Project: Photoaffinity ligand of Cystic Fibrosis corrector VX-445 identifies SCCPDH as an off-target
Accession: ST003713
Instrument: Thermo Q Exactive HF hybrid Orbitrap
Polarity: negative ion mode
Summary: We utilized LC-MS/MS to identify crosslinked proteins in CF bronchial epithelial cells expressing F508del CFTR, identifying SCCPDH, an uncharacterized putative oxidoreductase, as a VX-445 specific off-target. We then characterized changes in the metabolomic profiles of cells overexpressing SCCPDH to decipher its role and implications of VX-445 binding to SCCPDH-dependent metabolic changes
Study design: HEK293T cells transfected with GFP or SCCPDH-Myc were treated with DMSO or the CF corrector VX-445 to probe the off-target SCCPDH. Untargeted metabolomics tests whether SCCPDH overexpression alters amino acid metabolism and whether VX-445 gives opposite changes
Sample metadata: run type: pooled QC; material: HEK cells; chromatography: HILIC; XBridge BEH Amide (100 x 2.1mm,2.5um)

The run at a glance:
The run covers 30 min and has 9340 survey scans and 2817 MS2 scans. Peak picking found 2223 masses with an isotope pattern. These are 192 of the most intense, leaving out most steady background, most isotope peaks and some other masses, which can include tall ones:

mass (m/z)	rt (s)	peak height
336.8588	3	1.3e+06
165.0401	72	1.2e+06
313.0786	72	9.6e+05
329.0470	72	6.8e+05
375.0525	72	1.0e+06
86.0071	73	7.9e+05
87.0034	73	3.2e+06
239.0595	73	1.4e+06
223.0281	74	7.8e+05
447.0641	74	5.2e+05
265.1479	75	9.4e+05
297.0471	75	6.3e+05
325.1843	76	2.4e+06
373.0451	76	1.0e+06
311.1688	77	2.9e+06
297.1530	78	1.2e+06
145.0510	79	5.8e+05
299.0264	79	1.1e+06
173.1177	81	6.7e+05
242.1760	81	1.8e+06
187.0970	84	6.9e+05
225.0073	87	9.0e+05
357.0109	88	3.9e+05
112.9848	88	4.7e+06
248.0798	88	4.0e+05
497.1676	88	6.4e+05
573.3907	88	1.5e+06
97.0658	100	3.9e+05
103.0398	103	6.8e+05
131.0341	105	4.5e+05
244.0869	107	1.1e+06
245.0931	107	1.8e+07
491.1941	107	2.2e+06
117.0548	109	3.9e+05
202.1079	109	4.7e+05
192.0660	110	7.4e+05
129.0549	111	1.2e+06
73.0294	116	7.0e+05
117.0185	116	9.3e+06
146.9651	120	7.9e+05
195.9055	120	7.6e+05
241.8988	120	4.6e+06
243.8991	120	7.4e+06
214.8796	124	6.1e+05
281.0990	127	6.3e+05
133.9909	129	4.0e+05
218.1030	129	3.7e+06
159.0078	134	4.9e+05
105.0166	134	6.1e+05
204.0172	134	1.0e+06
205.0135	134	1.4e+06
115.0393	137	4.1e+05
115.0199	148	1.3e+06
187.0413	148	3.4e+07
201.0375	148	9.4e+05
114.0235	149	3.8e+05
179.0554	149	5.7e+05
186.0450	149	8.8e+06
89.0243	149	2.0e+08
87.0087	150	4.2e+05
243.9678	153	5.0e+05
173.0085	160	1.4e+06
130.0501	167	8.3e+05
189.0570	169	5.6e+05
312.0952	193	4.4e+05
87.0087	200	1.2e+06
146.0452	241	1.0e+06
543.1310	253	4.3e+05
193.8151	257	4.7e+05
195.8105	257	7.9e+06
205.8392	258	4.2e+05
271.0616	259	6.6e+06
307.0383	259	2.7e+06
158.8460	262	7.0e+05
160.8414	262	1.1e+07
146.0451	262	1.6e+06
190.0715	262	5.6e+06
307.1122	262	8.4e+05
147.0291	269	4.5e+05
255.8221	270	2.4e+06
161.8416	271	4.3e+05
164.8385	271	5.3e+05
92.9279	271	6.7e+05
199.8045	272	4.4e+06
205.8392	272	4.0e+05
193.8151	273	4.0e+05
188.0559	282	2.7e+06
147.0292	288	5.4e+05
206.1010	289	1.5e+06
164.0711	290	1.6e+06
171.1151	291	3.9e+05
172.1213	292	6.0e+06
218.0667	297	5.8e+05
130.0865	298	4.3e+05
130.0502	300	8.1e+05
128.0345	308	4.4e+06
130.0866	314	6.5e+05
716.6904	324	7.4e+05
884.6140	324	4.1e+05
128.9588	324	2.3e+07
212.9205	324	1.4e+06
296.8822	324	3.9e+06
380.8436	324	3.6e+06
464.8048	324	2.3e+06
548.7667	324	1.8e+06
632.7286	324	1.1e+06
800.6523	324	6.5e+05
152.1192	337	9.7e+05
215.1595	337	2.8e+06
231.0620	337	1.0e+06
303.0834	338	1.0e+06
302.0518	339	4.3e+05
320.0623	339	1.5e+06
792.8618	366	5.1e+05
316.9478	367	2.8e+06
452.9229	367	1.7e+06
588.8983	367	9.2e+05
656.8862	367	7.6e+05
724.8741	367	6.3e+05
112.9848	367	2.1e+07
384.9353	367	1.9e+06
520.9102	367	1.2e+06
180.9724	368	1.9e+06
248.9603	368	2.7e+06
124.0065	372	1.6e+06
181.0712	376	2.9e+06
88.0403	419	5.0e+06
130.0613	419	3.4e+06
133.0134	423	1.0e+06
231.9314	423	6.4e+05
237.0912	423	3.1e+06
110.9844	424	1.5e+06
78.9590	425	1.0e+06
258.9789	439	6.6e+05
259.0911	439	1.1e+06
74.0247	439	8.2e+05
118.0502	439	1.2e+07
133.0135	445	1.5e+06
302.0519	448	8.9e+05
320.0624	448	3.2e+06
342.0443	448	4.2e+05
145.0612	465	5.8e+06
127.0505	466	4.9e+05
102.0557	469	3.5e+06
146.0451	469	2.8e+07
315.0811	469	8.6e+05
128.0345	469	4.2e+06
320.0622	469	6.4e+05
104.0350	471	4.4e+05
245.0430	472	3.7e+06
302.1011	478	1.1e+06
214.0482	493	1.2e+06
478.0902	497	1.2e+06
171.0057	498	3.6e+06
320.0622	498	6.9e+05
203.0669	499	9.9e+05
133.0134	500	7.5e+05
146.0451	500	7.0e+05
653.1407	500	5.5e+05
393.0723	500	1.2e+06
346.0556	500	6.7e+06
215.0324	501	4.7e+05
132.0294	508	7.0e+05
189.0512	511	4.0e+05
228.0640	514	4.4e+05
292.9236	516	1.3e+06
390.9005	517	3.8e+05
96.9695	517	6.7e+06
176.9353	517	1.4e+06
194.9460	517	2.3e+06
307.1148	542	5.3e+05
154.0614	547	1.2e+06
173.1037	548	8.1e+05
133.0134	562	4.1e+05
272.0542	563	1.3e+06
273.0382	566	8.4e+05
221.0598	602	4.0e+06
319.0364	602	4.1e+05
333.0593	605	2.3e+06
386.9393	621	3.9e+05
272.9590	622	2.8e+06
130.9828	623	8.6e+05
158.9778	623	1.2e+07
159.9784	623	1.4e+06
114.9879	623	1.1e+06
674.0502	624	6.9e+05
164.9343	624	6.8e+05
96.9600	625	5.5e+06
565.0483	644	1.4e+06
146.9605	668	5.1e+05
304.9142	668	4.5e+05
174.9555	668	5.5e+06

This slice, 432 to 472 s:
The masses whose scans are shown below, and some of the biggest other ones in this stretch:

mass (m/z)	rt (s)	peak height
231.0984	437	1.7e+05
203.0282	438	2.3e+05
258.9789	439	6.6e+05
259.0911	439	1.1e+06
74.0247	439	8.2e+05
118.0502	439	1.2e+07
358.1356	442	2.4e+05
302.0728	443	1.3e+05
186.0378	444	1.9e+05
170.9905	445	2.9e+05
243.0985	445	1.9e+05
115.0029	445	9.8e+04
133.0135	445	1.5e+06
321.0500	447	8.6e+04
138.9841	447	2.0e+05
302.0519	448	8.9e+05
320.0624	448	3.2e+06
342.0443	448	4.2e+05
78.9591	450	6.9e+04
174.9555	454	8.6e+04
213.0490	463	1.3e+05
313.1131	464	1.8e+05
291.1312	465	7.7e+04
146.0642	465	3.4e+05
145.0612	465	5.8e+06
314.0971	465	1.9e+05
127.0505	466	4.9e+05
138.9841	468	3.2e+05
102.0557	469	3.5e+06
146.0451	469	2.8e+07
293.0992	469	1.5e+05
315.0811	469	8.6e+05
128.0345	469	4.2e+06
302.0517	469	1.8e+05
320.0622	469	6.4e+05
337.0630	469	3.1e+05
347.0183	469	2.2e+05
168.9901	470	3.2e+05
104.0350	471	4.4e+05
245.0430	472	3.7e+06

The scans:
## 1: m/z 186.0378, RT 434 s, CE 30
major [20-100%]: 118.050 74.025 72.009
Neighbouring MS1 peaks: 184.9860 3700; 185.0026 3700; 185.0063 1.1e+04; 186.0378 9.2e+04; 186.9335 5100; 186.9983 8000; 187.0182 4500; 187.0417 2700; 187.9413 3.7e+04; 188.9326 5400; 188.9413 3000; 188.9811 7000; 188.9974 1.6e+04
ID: C5H9NNaO5-; most likely C4H9NO3 as [M-H+HCOONa]-. No structure assigned. This ion alone may not settle the call.
Peak assignments:
- m/z 72.009 C2H2NO2-
- m/z 74.025 C2H4NO2-
- m/z 118.050 C4H8NO3- loss of CHNaO2

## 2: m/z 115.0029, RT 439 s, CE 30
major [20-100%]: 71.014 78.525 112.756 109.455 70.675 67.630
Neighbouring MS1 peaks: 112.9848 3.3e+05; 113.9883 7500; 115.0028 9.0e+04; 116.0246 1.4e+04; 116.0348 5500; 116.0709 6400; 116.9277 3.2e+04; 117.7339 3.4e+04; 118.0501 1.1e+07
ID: Ion formula probably C4H3O4-. This scan alone may not settle the call. Some main peaks are unassigned, so the spectrum may be mixed.

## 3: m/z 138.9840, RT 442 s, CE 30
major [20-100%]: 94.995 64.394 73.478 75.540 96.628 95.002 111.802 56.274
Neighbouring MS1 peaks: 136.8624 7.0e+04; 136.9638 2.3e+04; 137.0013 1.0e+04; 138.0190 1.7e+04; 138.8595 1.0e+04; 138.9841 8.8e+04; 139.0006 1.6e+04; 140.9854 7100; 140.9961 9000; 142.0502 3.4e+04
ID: Composition C3HF2O4-; not identified further. This scan alone may not settle the call. Some main peaks are unassigned, so the spectrum may be mixed.

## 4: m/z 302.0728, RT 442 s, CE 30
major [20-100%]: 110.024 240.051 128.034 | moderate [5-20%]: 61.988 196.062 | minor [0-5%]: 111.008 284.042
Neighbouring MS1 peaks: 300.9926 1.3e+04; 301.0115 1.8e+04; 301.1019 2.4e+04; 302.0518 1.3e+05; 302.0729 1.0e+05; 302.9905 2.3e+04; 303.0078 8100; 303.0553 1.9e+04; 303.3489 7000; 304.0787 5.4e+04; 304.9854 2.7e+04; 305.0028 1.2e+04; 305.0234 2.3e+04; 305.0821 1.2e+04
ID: Unknown. The spectrum may be mixed.

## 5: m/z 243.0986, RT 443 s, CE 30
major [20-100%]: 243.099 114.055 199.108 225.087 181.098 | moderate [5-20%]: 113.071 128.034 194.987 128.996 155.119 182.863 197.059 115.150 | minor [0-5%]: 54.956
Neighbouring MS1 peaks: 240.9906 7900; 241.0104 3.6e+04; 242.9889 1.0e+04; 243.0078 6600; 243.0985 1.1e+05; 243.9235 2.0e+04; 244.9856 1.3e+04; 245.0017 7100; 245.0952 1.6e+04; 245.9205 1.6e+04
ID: [M-H]- of C10H16N2O5; a weak lead is Prolylglutamic acid, O=C(O)CCC(NC(=O)C1CCCN1)C(=O)O or something close to it. Likely class: Carboxylic acids and derivatives.
Peak assignments:
- m/z 113.071 C5H9N2O-
- m/z 114.055 C5H8NO2-
- m/z 128.034 C5H6NO3-
- m/z 155.119 C8H15N2O- loss of C2O4
- m/z 181.098 C9H13N2O2- loss of CH2O3
- m/z 199.108 C9H15N2O3- loss of CO2
- m/z 225.087 C10H13N2O4- loss of H2O
- m/z 243.099 C10H15N2O5- precursor

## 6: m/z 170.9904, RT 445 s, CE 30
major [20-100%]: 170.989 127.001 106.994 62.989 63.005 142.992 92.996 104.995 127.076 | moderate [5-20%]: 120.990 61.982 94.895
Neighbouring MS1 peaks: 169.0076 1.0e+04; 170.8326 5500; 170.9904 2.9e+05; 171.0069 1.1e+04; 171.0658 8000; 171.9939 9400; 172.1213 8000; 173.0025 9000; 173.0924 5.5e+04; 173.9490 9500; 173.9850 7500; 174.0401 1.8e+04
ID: [M-H]- of C4H3F3O4; best candidate, uncertain: 2-(trifluoromethyl)propanedioic acid, O=C(O)C(C(=O)O)C(F)(F)F.
Peak assignments:
- m/z 62.989 CFO2-
- m/z 63.005 C2HF2-
- m/z 92.996 C3F3- loss of CH2O4
- m/z 106.994 C3HF2O2- loss of CHFO2
- m/z 127.001 C3H2F3O2- loss of CO2
- m/z 170.989 C4H2F3O4- precursor

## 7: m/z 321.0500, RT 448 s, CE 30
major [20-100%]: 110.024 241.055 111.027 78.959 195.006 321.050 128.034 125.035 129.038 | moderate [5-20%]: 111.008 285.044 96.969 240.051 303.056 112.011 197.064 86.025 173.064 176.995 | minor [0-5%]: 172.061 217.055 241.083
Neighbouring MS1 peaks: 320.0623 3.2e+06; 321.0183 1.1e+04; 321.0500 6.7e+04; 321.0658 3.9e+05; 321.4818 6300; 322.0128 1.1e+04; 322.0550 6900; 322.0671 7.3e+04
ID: [M-H]- of C10H15N2O8P; a weak lead is Thymidine 5'-monophosphate, Cc1cn(C2CC(O)C(COP(=O)(O)O)O2)c(=O)nc1O or something close to it. Likely class: Pyrimidine nucleotides. The spectrum may be mixed.
Peak assignments:
- m/z 78.959 O3P-
- m/z 86.025 C3H4NO2-
- m/z 96.969 H2O4P-
- m/z 110.024 C5H4NO2-
- m/z 111.008 C5H3O3-
- m/z 125.035 C5H5N2O2-
- m/z 128.034 C5H6NO3-
- m/z 172.061 C7H10NO4-
- m/z 176.995 C5H6O5P-
- m/z 321.050 C10H14N2O8P- precursor
Chance of each structure for C10H15N2O8P [M-H]-:
- Thymidine 5'-monophosphate, Cc1cn(C2CC(O)C(COP(=O)(O)O)O2)c(=O)nc1O, p=0.26
- Cc1cn(C2CC(OP(=O)(O)O)C(CO)O2)c(=O)[nH]c1=O, p=0.23
- COc1ccn(C2CC(O)C(COP(=O)(O)O)O2)c(=O)n1, p=0.04
- not listed, p=0.47

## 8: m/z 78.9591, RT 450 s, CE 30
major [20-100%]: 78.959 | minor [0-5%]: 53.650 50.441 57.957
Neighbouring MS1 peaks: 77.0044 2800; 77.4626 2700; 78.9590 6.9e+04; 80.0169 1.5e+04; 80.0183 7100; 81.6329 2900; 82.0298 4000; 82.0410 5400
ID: Ion formula probably CClO2-. This scan alone may not settle the call.

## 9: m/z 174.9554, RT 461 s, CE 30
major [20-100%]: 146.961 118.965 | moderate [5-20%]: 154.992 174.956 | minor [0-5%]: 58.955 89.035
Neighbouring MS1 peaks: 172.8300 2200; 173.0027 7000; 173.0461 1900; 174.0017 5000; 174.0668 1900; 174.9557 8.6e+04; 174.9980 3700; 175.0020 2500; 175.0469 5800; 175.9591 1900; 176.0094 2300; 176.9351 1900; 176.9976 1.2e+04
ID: Likely inorganic or metal-containing ion.

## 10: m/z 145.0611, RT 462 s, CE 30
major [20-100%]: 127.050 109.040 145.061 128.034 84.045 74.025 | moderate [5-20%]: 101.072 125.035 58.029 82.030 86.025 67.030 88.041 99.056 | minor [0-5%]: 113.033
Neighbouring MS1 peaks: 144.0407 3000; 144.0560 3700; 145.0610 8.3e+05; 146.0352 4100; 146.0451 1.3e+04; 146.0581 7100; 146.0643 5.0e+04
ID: [M-H]-, C5H10N2O3, N=C(O)CCC(N)C(=O)O, Glutamine [level 2] Could also be Ala-gly (CC(N)C(=O)NCC(=O)O). Belongs to Organic acids and derivatives / Carboxylic acids and derivatives.
Peak assignments:
- m/z 58.029 C2H4NO- loss of C3H5NO2
- m/z 67.030 C3H3N2- loss of C2H6O3
- m/z 74.025 C2H4NO2- loss of C3H5NO
- m/z 82.030 C4H4NO- loss of CH5NO2
- m/z 84.045 C4H6NO- loss of CH3NO2
- m/z 86.025 C3H4NO2- loss of C2H5NO
- m/z 101.072 C4H9N2O- loss of CO2
- m/z 109.040 C5H5N2O- loss of 2 H2O
- m/z 127.050 C5H7N2O2- loss of H2O
- m/z 128.034 C5H6NO3- loss of NH3
- m/z 145.061 C5H9N2O3- precursor

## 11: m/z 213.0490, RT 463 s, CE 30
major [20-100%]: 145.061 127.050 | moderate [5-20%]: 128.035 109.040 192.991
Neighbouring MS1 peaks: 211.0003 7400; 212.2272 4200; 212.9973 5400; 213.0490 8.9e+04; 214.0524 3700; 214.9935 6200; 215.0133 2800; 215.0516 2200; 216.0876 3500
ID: [M-H+HCOONa]- of C5H10N2O3, probably Glutamine, NC(=O)CCC(N)C(=O)O. This ion alone may not settle the call.
Peak assignments:
- m/z 109.040 C5H5N2O-
- m/z 127.050 C5H7N2O2- (*C(=O)C(N)CCC(N)=O)
- m/z 128.035 C5H6NO3- loss of CH4NNaO2
- m/z 145.061 C5H9N2O3- loss of CHNaO2

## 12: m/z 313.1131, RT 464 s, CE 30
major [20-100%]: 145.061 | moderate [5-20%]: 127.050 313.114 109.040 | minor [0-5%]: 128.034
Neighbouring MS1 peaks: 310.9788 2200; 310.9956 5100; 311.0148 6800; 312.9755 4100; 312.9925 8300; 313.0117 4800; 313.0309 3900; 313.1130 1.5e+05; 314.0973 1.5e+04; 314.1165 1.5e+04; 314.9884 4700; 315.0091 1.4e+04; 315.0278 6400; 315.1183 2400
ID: Elutes with scan 11, and the two masses fit one molecule, C5H10N2O3, as [M-H+HCOONa]- there and [2M+Na-2H]- here. Without that clue: Ion formula probably C12H17N4O6-.
Peak assignments:
- m/z 109.040 C5H5N2O-
- m/z 127.050 C5H7N2O2-
- m/z 128.034 C5H6NO3-
- m/z 145.061 C5H9N2O3-
- m/z 313.114 C12H17N4O6- precursor

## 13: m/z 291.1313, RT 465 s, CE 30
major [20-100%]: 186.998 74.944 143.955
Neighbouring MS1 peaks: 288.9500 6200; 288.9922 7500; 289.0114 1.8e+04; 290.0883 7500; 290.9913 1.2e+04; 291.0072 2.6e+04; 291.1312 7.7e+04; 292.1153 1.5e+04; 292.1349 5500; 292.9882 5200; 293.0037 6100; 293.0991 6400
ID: Composition C10H19N4O6-; not identified further. This ion alone may not settle the call. Some main peaks are unassigned, so the spectrum may be mixed.

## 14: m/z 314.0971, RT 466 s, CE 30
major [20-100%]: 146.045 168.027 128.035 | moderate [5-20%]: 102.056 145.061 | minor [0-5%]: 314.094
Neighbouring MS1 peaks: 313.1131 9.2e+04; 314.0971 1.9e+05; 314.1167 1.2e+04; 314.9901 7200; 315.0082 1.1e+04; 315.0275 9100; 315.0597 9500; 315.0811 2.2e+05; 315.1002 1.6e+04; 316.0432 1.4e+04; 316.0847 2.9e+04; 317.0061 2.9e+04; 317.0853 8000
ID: Ranked ion formulas (unconfirmed): C12H16N3O7-, score 0.12.

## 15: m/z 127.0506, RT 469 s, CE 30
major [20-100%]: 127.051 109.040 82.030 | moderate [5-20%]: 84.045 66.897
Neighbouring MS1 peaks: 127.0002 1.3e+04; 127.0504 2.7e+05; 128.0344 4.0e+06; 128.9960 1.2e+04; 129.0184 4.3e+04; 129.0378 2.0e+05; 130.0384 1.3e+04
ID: Elutes with scan 10, and the two masses fit one molecule, C5H10N2O3, as [M-H]- there and [M-H-H2O]- here. That would make the ion C5H7N2O2-.
Peak assignments:
- m/z 82.030 C4H4NO- loss of CH3NO
- m/z 84.045 C4H6NO- loss of HNCO
- m/z 109.040 C5H5N2O- loss of H2O
- m/z 127.051 C5H7N2O2- precursor

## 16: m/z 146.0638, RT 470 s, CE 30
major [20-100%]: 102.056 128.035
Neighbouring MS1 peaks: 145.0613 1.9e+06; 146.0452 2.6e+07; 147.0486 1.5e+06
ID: [M-H]- of C5H10N2O3, probably Glutamine, NC(=O)CCC(N)C(=O)O. The selected precursor is its M+1 isotope peak. The spectrum may be mixed.

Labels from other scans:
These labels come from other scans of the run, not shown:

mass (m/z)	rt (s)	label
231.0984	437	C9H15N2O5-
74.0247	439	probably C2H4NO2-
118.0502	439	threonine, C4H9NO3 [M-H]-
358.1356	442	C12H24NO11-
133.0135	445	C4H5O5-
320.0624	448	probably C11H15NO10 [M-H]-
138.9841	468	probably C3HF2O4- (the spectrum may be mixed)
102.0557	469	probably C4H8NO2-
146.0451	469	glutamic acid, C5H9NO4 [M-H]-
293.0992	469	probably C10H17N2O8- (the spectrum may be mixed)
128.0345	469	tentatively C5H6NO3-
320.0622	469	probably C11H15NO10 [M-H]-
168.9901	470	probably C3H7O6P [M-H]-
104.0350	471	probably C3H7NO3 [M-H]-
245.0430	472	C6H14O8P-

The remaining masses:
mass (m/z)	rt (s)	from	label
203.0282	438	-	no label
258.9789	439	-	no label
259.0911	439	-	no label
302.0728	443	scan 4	no label
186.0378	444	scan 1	probably C4H9NO3 [M-H+HCOONa]-
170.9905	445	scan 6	tentatively 2-(trifluoromethyl)propanedioic acid, C4H3F3O4 [M-H]-
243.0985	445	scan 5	tentatively Prolylglutamic acid or an isomer, C10H16N2O5 [M-H]-
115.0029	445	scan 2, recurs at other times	tentatively C4H3O4- (the spectrum may be mixed) (perhaps background, or a peak's tail)
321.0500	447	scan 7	tentatively Thymidine 5'-monophosphate or an isomer, C10H15N2O8P [M-H]- (the spectrum may be mixed)
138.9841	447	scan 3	probably C3HF2O4- (the spectrum may be mixed)
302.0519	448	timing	probably [M-H-H2O]- of the molecule that gives 320.0624 (C11H15NO10)
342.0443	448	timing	probably [M+Na-2H]- of the molecule that gives 320.0624 (C11H15NO10)
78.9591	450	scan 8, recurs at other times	tentatively CClO2- (perhaps background, or a peak's tail)
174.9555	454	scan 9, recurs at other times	probably an inorganic or metal-containing ion (perhaps background, or a peak's tail)
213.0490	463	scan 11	likely Glutamine, C5H10N2O3 [M-H+HCOONa]-
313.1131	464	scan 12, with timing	tentatively C12H17N4O6-, though it may just be [2M+Na-2H]- of the molecule that gives 213.0490 (likely Glutamine)
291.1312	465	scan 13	probably C10H19N4O6- (the spectrum may be mixed)
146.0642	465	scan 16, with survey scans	probably an isotope peak of 145.0612
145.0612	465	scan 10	putatively Glutamine or an isomer, C5H10N2O3 [M-H]-
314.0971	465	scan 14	no label
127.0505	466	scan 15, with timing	probably [M-H-H2O]- of the molecule that gives 145.0612 (putatively Glutamine or an isomer)
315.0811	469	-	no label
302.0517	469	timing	probably [M-H-H2O]- of the molecule that gives 320.0622 (C11H15NO10)
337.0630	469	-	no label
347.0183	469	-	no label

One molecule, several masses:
- At 448 s, 3 masses probably come from one molecule, C11H15NO10: 320.0624 [M-H]-, 342.0443 [M+Na-2H]- and 302.0519 [M-H-H2O]-.
- At 465 s, 2 masses probably come from one molecule, putatively Glutamine or an isomer (C5H10N2O3): 145.0612 [M-H]- and 127.0505 [M-H-H2O]-.
- At 469 s, 2 masses probably come from one molecule, C11H15NO10: 320.0622 [M-H]- and 302.0517 [M-H-H2O]-.